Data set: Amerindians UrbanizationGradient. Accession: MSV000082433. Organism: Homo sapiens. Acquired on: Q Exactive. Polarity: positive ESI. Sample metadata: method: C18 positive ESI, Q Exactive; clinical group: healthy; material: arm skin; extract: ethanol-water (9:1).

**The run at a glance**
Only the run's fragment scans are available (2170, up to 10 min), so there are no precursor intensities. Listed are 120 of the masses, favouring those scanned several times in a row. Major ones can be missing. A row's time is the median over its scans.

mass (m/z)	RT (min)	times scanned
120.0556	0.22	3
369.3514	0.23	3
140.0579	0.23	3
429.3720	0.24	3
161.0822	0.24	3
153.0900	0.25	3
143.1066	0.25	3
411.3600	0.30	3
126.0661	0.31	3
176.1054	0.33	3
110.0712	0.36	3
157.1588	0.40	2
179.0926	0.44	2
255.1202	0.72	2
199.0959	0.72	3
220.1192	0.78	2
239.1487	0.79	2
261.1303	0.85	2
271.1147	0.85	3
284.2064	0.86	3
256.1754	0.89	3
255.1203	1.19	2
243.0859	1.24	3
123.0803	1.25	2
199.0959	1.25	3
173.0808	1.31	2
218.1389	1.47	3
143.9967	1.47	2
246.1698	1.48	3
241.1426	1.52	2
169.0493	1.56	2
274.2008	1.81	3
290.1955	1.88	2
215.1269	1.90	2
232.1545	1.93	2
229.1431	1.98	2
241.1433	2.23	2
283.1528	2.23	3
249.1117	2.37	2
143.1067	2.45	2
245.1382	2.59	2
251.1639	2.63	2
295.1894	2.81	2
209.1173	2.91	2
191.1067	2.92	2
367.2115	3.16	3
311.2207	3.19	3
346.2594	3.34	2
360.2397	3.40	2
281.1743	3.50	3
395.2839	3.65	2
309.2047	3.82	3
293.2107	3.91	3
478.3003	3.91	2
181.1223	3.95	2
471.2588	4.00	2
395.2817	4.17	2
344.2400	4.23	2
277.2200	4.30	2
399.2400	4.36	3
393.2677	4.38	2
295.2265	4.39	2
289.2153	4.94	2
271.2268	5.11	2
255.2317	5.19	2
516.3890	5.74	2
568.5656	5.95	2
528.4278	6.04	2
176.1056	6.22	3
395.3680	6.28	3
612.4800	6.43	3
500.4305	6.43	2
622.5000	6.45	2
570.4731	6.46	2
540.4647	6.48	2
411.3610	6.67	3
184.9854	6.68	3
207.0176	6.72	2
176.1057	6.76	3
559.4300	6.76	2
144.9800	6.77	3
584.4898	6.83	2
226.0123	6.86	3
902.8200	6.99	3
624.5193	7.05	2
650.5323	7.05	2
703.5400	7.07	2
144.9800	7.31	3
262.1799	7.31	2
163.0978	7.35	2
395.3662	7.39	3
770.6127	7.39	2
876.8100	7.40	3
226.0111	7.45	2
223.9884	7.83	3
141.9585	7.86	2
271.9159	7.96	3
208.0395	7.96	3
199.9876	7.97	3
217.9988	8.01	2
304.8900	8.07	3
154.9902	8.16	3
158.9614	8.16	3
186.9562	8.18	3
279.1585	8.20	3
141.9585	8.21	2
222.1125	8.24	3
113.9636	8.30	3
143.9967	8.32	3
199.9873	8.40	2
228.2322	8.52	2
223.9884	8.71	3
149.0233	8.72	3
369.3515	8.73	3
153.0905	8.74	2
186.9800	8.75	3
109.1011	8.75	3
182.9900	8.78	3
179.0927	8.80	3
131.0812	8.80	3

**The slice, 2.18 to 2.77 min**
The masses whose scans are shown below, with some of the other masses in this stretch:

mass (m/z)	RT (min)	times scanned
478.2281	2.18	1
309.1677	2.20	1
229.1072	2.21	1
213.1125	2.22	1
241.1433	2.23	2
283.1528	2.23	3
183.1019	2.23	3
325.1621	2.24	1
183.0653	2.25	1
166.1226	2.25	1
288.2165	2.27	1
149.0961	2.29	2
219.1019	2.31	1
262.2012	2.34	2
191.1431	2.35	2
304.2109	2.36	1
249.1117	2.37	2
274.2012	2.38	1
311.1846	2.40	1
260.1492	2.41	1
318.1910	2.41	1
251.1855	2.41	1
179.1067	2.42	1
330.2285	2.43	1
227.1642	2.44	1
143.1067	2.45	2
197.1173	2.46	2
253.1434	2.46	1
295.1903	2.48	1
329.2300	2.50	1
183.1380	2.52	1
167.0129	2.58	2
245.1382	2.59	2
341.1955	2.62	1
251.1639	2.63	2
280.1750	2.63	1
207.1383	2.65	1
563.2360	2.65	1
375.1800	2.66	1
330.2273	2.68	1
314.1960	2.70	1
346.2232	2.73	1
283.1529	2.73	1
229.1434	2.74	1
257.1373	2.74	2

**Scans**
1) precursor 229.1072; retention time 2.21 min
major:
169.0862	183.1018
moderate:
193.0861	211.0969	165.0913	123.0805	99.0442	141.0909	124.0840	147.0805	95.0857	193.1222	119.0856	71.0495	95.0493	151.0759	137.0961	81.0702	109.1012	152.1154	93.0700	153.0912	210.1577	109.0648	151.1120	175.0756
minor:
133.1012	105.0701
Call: Likely formula C11H16O5 ([M+H]+, ion C11H17O5+). (p = 0.89).
Peaks:
- m/z 211.0969 C11H15O4+ (loss of H2O)
- m/z 193.0861 C11H13O3+ (loss of 2 H2O)
- m/z 183.1018 C10H15O3+ (loss of CH2O2)
- m/z 175.0756 C11H11O2+ (loss of 3 H2O)
- m/z 169.0862 C9H13O3+ (loss of C2H4O2)
- m/z 165.0913 C10H13O2+ (loss of CH2O2 + H2O)
- m/z 153.0912 C9H13O2+ (loss of C2H4O3)
- m/z 151.1120 C10H15O+ (loss of CH2O4)
- m/z 151.0759 C9H11O2+ (loss of C2H6O3)
- m/z 147.0805 C10H11O+
- m/z 141.0909 C8H13O2+ (loss of C3H4O3)
- m/z 137.0961 C9H13O+ (loss of C2H4O4)
- m/z 119.0856 C9H11+
- m/z 109.1012 C8H13+
- m/z 109.0648 C7H9O+
- m/z 105.0701 C8H9+
- m/z 99.0442 C5H7O2+
- m/z 95.0857 C7H11+
- m/z 95.0493 C6H7O+
- m/z 93.0700 C7H9+
- m/z 81.0702 C6H9+
- m/z 71.0495 C4H7O+

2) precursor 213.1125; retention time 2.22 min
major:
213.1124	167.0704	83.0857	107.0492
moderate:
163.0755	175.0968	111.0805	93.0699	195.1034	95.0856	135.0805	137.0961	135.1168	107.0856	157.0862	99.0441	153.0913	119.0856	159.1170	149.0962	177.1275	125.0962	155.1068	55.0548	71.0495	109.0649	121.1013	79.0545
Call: Composition C11H17O4+; not identified further. (p = 1.00).
Peaks:
- m/z 213.1124 C11H17O4+ precursor
- m/z 175.0968 C8H15O4+ (loss of C3H2)
- m/z 167.0704 C9H11O3+ (loss of C2H6O)
- m/z 163.0755 C10H11O2+
- m/z 157.0862 C8H13O3+ (loss of C3H4O)
- m/z 155.1068 C9H15O2+ (loss of C2H2O2)
- m/z 153.0913 C9H13O2+ (loss of C2H4O2)
- m/z 149.0962 C10H13O+ (loss of CH2O2 + H2O)
- m/z 137.0961 C9H13O+ (loss of C2H4O3)
- m/z 135.1168 C10H15+ (loss of CH2O4)
- m/z 119.0856 C9H11+ (loss of C2H6O4)
- m/z 111.0805 C7H11O+
- m/z 109.0649 C7H9O+
- m/z 107.0856 C8H11+
- m/z 107.0492 C7H7O+
- m/z 99.0441 C5H7O2+
- m/z 95.0856 C7H11+
- m/z 93.0699 C7H9+
- m/z 83.0857 C6H11+
- m/z 79.0545 C6H7+
- m/z 71.0495 C4H7O+
- m/z 55.0548 C4H7+

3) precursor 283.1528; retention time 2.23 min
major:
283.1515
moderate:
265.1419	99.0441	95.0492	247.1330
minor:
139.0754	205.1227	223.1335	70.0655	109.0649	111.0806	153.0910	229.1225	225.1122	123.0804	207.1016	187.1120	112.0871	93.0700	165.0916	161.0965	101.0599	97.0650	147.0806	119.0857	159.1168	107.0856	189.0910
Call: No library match. No formula scored well. Losses from the precursor: H2O to 265.1419, 2 H2O to 247.1330, 3 H2O to 229.1225. Fragments with one fitting formula: 159.1168 C12H15+, 119.0857 C9H11+, 107.0856 C8H11+, 101.0599 C5H9O2+, 97.0650 C6H9O+, 93.0700 C7H9+, 70.0655 C4H8N+.

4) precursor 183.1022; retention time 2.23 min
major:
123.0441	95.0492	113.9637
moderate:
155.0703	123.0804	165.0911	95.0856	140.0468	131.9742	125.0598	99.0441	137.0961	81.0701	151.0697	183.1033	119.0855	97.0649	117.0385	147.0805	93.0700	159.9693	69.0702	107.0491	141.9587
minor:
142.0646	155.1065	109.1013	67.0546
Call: Likely formula C10H14O3 ([M+H]+, ion C10H15O3+). (p = 0.78).
Peaks:
- m/z 183.1033 C10H15O3+ precursor
- m/z 165.0911 C10H13O2+ (loss of H2O)
- m/z 155.1065 C9H15O2+ (loss of CO)
- m/z 155.0703 C8H11O3+ (loss of C2H4)
- m/z 147.0805 C10H11O+ (loss of 2 H2O)
- m/z 140.0468 C7H8O3+•
- m/z 137.0961 C9H13O+ (loss of CH2O2)
- m/z 125.0598 C7H9O2+ (loss of C3H6O)
- m/z 123.0441 C7H7O2+ (loss of C3H8O)
- m/z 119.0855 C9H11+ (loss of CH2O2 + H2O)
- m/z 109.1013 C8H13+ (loss of C2H2O3)
- m/z 107.0491 C7H7O+ (loss of C3H8O2)
- m/z 99.0441 C5H7O2+ (loss of C5H8O)
- m/z 97.0649 C6H9O+ (loss of C4H6O2)
- m/z 95.0856 C7H11+ (loss of C3H4O3)
- m/z 95.0492 C6H7O+ (loss of C4H8O2)
- m/z 93.0700 C7H9+ (loss of C3H6O3)
- m/z 81.0701 C6H9+
- m/z 69.0702 C5H9+
- m/z 67.0546 C5H7+

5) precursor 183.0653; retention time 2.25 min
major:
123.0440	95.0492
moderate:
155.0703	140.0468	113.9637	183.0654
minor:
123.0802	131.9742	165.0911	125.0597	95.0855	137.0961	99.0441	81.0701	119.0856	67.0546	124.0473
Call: Likely formula C9H10O4 ([M+H]+, ion C9H11O4+). (p = 0.96).
Structure candidates for C9H10O4 [M+H]+, most likely first:
- Syringaldehyde, COc1cc(C=O)cc(OC)c1O 0.29
- 5-hydroxy-2,4-dimethoxybenzaldehyde, COc1cc(OC)c(C=O)cc1O 0.03
- 4-hydroxy-2,5-dimethoxybenzaldehyde, COc1cc(C=O)c(OC)cc1O 0.03
- not listed 0.65
Peaks:
- m/z 183.0654 C9H11O4+ precursor
- m/z 155.0703 C8H11O3+ (loss of CO)
- m/z 140.0468 C7H8O3+•
- m/z 125.0597 C7H9O2+ (loss of C2H2O2)
- m/z 123.0440 C7H7O2+ (loss of C2H4O2)
- m/z 95.0855 C7H11+ (loss of C2O4)
- m/z 95.0492 C6H7O+ (loss of C3H4O3)

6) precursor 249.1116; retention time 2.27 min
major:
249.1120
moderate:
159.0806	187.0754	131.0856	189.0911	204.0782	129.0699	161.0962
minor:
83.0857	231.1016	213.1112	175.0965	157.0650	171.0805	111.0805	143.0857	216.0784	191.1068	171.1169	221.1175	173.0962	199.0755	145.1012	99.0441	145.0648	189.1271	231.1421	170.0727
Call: Composition C14H17O4+; not identified further. (p = 1.00).
Peaks:
- m/z 249.1120 C14H17O4+ precursor
- m/z 231.1016 C14H15O3+ (loss of H2O)
- m/z 221.1175 C13H17O3+ (loss of CO)
- m/z 216.0784 C13H12O3+•
- m/z 204.0782 C12H12O3+•
- m/z 199.0755 C13H11O2+
- m/z 191.1068 C12H15O2+ (loss of C2H2O2)
- m/z 189.0911 C12H13O2+ (loss of C2H4O2)
- m/z 187.0754 C12H11O2+ (loss of C2H6O2)
- m/z 173.0962 C12H13O+ (loss of C2H4O3)
- m/z 171.1169 C13H15+ (loss of CH2O4)
- m/z 171.0805 C12H11O+ (loss of C2H6O3)
- m/z 170.0727 C12H10O+•
- m/z 161.0962 C11H13O+ (loss of C3H4O3)
- m/z 159.0806 C11H11O+ (loss of C3H6O3)
- m/z 157.0650 C11H9O+ (loss of C3H8O3)
- m/z 145.1012 C11H13+
- m/z 145.0648 C10H9O+
- m/z 143.0857 C11H11+
- m/z 131.0856 C10H11+
- m/z 129.0699 C10H9+
- m/z 111.0805 C7H11O+
- m/z 99.0441 C5H7O2+
- m/z 83.0857 C6H11+

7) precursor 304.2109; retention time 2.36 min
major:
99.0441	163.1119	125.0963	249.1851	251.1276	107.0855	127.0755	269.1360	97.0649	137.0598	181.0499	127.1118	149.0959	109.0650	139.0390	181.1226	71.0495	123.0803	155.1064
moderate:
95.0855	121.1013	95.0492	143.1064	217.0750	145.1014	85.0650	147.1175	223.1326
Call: Tentative composition C15H30NO5+. A better scan would help confirm this. (p = 0.75).
Peaks:
- m/z 223.1326 C13H19O3+
- m/z 163.1119 C11H15O+
- m/z 155.1064 C9H15O2+
- m/z 149.0959 C10H13O+
- m/z 147.1175 C11H15+
- m/z 145.1014 C11H13+
- m/z 143.1064 C8H15O2+
- m/z 139.0390 C7H7O3+
- m/z 137.0598 C8H9O2+
- m/z 127.1118 C8H15O+
- m/z 127.0755 C7H11O2+
- m/z 109.0650 C7H9O+
- m/z 107.0855 C8H11+
- m/z 99.0441 C5H7O2+
- m/z 97.0649 C6H9O+
- m/z 95.0855 C7H11+
- m/z 95.0492 C6H7O+
- m/z 85.0650 C5H9O+
- m/z 71.0495 C4H7O+

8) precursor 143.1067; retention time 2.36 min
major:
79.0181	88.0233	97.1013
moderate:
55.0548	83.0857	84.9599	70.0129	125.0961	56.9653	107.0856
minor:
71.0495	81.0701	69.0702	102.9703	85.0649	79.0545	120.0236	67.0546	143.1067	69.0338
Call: Likely formula C8H14O2 ([M+H]+, ion C8H15O2+). Much of the strong signal is not assigned to this ion.

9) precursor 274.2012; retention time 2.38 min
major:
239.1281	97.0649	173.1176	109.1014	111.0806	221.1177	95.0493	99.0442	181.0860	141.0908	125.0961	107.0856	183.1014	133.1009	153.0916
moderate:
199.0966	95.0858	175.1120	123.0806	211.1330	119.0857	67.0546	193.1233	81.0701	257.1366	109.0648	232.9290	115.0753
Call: Likely formula C14H24O4 ([M+NH4]+, ion C14H28NO4+). (p = 0.85).
Peaks:
- m/z 211.1330 C12H19O3+
- m/z 193.1233 C12H17O2+
- m/z 175.1120 C12H15O+
- m/z 173.1176 C9H17O3+
- m/z 141.0908 C8H13O2+
- m/z 119.0857 C9H11+
- m/z 115.0753 C6H11O2+
- m/z 111.0806 C7H11O+
- m/z 109.1014 C8H13+
- m/z 109.0648 C7H9O+
- m/z 107.0856 C8H11+
- m/z 99.0442 C5H7O2+
- m/z 97.0649 C6H9O+
- m/z 95.0858 C7H11+
- m/z 95.0493 C6H7O+
- m/z 81.0701 C6H9+
- m/z 67.0546 C5H7+

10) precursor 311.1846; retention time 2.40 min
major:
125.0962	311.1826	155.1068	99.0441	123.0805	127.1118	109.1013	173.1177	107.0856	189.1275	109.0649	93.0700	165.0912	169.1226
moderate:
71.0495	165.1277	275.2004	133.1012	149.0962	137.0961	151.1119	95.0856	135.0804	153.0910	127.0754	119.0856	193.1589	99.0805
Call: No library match. Candidate ion formulas, none certain: C17H27O5+, score 0.89. Assuming C17H27O5+: fragment formulas: 193.1589 C13H21O+, 189.1275 C13H17O+, 173.1177 C9H17O3+, 169.1226 C10H17O2+, 165.1277 C11H17O+, 165.0912 C10H13O2+, 155.1068 C9H15O2+, 153.0910 C9H13O2+, 151.1119 C10H15O+, 149.0962 C10H13O+, 137.0961 C9H13O+, 127.1118 C8H15O+, 127.0754 C7H11O2+, 119.0856 C9H11+, 109.1013 C8H13+, 109.0649 C7H9O+, 107.0856 C8H11+, 99.0805 C6H11O+, 99.0441 C5H7O2+, 95.0856 C7H11+, 93.0700 C7H9+, 71.0495 C4H7O+. Losses from the precursor: C6H10O4 to 165.1277.

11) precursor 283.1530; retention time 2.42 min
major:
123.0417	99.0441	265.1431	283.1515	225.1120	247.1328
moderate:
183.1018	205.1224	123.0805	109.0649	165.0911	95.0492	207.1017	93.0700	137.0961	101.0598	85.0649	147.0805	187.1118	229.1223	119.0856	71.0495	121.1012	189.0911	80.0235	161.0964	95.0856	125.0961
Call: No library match. No formula scored well. Losses from the precursor: H2O to 265.1431, 2 H2O to 247.1328, 3 H2O to 229.1223, C6H10O4 to 137.0961. Fragments with one fitting formula: 119.0856 C9H11+, 95.0856 C7H11+, 93.0700 C7H9+, 71.0495 C4H7O+.

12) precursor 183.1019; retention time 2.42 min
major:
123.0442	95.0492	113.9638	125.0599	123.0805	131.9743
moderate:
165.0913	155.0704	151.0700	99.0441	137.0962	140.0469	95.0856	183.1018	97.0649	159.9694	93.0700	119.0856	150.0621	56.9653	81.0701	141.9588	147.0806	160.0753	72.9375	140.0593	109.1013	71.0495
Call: Likely formula C10H14O3 ([M+H]+, ion C10H15O3+). (p = 0.79).
Peaks:
- m/z 183.1018 C10H15O3+ precursor
- m/z 165.0913 C10H13O2+ (loss of H2O)
- m/z 155.0704 C8H11O3+ (loss of C2H4)
- m/z 147.0806 C10H11O+ (loss of 2 H2O)
- m/z 140.0469 C7H8O3+•
- m/z 137.0962 C9H13O+ (loss of CH2O2)
- m/z 125.0599 C7H9O2+ (loss of C3H6O)
- m/z 123.0442 C7H7O2+ (loss of C3H8O)
- m/z 119.0856 C9H11+ (loss of CH2O2 + H2O)
- m/z 109.1013 C8H13+ (loss of C2H2O3)
- m/z 99.0441 C5H7O2+ (loss of C5H8O)
- m/z 97.0649 C6H9O+ (loss of C4H6O2)
- m/z 95.0856 C7H11+ (loss of C3H4O3)
- m/z 95.0492 C6H7O+ (loss of C4H8O2)
- m/z 93.0700 C7H9+ (loss of C3H6O3)
- m/z 81.0701 C6H9+
- m/z 71.0495 C4H7O+

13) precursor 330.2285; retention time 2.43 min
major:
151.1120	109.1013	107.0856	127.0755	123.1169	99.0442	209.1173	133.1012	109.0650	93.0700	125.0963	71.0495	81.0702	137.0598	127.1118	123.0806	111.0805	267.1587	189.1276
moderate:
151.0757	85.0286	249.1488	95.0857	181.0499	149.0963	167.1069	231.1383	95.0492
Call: Tentative composition C17H32NO5+. A better scan would help confirm this. (p = 0.73).
Structure candidates for C17H28O5 [M+NH4]+, most likely first:
- Arteether, CCOC1OC2OC3(C)CCC4C(C)CCC(C1C)C24OO3 0.15
- not listed 0.85
Peaks:
- m/z 267.1587 C15H23O4+
- m/z 249.1488 C15H21O3+
- m/z 231.1383 C15H19O2+
- m/z 181.0499 C9H9O4+
- m/z 167.1069 C10H15O2+
- m/z 151.1120 C10H15O+
- m/z 151.0757 C9H11O2+
- m/z 149.0963 C10H13O+
- m/z 137.0598 C8H9O2+
- m/z 127.1118 C8H15O+
- m/z 127.0755 C7H11O2+
- m/z 123.1169 C9H15+
- m/z 111.0805 C7H11O+
- m/z 109.1013 C8H13+
- m/z 109.0650 C7H9O+
- m/z 107.0856 C8H11+
- m/z 99.0442 C5H7O2+
- m/z 95.0857 C7H11+
- m/z 95.0492 C6H7O+
- m/z 93.0700 C7H9+
- m/z 85.0286 C4H5O2+
- m/z 81.0702 C6H9+
- m/z 71.0495 C4H7O+

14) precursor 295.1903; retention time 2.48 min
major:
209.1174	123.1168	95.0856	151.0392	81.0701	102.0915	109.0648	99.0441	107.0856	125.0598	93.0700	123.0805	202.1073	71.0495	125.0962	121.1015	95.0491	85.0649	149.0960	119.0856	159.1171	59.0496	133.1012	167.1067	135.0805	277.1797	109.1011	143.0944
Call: Likely formula C17H26O4 ([M+H]+, ion C17H27O4+). (p = 0.77).
Peaks:
- m/z 277.1797 C17H25O3+ (loss of H2O)
- m/z 209.1174 C12H17O3+ (loss of C5H10O)
- m/z 167.1067 C10H15O2+
- m/z 159.1171 C12H15+
- m/z 151.0392 C8H7O3+
- m/z 149.0960 C10H13O+
- m/z 125.0598 C7H9O2+
- m/z 123.1168 C9H15+
- m/z 119.0856 C9H11+
- m/z 109.1011 C8H13+
- m/z 109.0648 C7H9O+
- m/z 107.0856 C8H11+
- m/z 99.0441 C5H7O2+
- m/z 95.0856 C7H11+
- m/z 95.0491 C6H7O+
- m/z 93.0700 C7H9+
- m/z 85.0649 C5H9O+
- m/z 81.0701 C6H9+
- m/z 71.0495 C4H7O+
- m/z 59.0496 C3H7O+

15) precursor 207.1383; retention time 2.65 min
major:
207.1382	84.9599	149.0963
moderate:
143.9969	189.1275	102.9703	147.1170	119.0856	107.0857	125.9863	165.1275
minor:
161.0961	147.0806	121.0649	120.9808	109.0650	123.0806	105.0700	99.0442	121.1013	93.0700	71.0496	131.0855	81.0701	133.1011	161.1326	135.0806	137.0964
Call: Composition C13H19O2+; not identified further. (p = 1.00).
Peaks:
- m/z 207.1382 C13H19O2+ precursor
- m/z 189.1275 C13H17O+ (loss of H2O)
- m/z 165.1275 C11H17O+ (loss of C2H2O)
- m/z 161.1326 C12H17+ (loss of CH2O2)
- m/z 161.0961 C11H13O+ (loss of C2H6O)
- m/z 149.0963 C10H13O+ (loss of C3H6O)
- m/z 147.1170 C11H15+ (loss of C2H4O2)
- m/z 147.0806 C10H11O+ (loss of C3H8O)
- m/z 137.0964 C9H13O+ (loss of C4H6O)
- m/z 131.0855 C10H11+ (loss of C3H8O2)
- m/z 121.0649 C8H9O+ (loss of C5H10O)
- m/z 119.0856 C9H11+ (loss of C4H8O2)
- m/z 109.0650 C7H9O+ (loss of C6H10O)
- m/z 107.0857 C8H11+
- m/z 105.0700 C8H9+
- m/z 99.0442 C5H7O2+
- m/z 93.0700 C7H9+
- m/z 81.0701 C6H9+
- m/z 71.0496 C4H7O+

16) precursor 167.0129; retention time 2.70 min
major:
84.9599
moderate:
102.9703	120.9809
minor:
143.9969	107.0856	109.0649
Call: Likely inorganic or metal-containing ion. (p = 0.80)

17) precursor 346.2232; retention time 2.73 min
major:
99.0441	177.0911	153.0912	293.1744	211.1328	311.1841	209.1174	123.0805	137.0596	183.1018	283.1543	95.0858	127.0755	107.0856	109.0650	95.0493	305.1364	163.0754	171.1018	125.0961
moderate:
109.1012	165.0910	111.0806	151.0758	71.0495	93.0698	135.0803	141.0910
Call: Likely formula C17H28O6 ([M+NH4]+, ion C17H32NO6+). (p = 0.85).
Peaks:
- m/z 311.1841 C17H27O5+ (loss of H2O + NH3)
- m/z 293.1744 C17H25O4+ (loss of 2 H2O + NH3)
- m/z 283.1543 C15H23O5+
- m/z 211.1328 C12H19O3+
- m/z 183.1018 C10H15O3+
- m/z 177.0911 C11H13O2+
- m/z 171.1018 C9H15O3+
- m/z 165.0910 C10H13O2+
- m/z 163.0754 C10H11O2+
- m/z 153.0912 C9H13O2+
- m/z 151.0758 C9H11O2+
- m/z 141.0910 C8H13O2+
- m/z 137.0596 C8H9O2+
- m/z 127.0755 C7H11O2+
- m/z 111.0806 C7H11O+
- m/z 109.1012 C8H13+
- m/z 109.0650 C7H9O+
- m/z 107.0856 C8H11+
- m/z 99.0441 C5H7O2+
- m/z 95.0858 C7H11+
- m/z 95.0493 C6H7O+
- m/z 93.0698 C7H9+
- m/z 71.0495 C4H7O+

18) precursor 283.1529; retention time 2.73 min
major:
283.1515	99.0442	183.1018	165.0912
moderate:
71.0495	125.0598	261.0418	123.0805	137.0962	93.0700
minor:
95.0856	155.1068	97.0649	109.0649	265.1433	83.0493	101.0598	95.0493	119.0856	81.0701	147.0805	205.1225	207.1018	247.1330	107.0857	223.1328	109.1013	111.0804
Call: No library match. Candidate ion formulas, none certain: C15H23O5+, score 0.83. Assuming C15H23O5+: assigned ions: 265.1433 C15H21O4+, 247.1330 C15H19O3+, 223.1328 C13H19O3+, 207.1018 C12H15O3+, 205.1225 C13H17O2+, 183.1018 C10H15O3+, 165.0912 C10H13O2+, 155.1068 C9H15O2+, 147.0805 C10H11O+, 137.0962 C9H13O+, 125.0598 C7H9O2+, 119.0856 C9H11+, 111.0804 C7H11O+, 109.1013 C8H13+, 109.0649 C7H9O+, 107.0857 C8H11+, 101.0598 C5H9O2+, 99.0442 C5H7O2+, 97.0649 C6H9O+, 95.0856 C7H11+, 95.0493 C6H7O+, 93.0700 C7H9+, 83.0493 C5H7O+, 81.0701 C6H9+, 71.0495 C4H7O+. Losses from the precursor: C6H10O4 to 137.0962.

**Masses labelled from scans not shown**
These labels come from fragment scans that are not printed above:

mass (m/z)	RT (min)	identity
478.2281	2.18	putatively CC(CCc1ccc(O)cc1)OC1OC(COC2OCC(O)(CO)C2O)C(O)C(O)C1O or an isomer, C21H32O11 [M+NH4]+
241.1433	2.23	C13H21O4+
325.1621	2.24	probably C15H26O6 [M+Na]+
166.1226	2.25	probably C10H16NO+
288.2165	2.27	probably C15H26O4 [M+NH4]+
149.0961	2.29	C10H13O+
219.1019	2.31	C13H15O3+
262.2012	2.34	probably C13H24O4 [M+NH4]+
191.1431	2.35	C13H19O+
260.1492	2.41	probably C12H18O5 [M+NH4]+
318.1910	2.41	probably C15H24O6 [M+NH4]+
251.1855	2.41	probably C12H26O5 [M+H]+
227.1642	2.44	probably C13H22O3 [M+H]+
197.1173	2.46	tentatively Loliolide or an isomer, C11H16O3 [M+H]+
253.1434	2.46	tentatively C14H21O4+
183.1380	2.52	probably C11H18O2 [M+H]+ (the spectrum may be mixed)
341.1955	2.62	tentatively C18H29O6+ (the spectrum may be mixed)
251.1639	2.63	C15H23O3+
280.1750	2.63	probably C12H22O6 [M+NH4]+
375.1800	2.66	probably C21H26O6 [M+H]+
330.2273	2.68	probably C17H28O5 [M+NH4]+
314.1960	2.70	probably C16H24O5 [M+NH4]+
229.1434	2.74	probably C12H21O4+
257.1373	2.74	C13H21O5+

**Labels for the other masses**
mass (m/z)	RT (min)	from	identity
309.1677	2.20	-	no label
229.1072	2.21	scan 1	probably C11H16O5 [M+H]+
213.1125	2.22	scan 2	C11H17O4+
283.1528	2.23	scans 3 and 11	no label
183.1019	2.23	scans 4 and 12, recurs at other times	probably C10H14O3 [M+H]+ (perhaps background, or a peak's tail)
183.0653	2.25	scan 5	probably C9H10O4 [M+H]+
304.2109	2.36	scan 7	tentatively C15H30NO5+
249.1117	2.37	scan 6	C14H17O4+
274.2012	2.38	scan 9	probably C14H24O4 [M+NH4]+
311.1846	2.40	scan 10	no label
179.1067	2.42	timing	probably [M+H-H2O]+ of the molecule that gives 197.1173 (tentatively Loliolide or an isomer)
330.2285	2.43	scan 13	tentatively C17H32NO5+
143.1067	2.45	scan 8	probably C8H14O2 [M+H]+ (the spectrum may be mixed)
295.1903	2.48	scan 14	probably C17H26O4 [M+H]+
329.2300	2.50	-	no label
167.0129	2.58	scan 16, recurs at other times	probably an inorganic or metal-containing ion (perhaps background, or a peak's tail)
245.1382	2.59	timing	probably [M+H-H2O]+ of the molecule that gives 280.1750 (C12H22O6)
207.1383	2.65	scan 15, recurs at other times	C13H19O2+ (perhaps background, or a peak's tail)
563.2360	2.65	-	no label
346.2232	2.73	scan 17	probably C17H28O6 [M+NH4]+
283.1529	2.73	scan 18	no label

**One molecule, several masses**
- At 2.46 min, 2 masses probably come from one molecule, tentatively Loliolide or an isomer (C11H16O3): 197.1173 [M+H]+ and 179.1067 [M+H-H2O]+.
- At 2.63 min, 2 masses probably come from one molecule, C12H22O6: 280.1750 [M+NH4]+ and 245.1382 [M+H-H2O]+.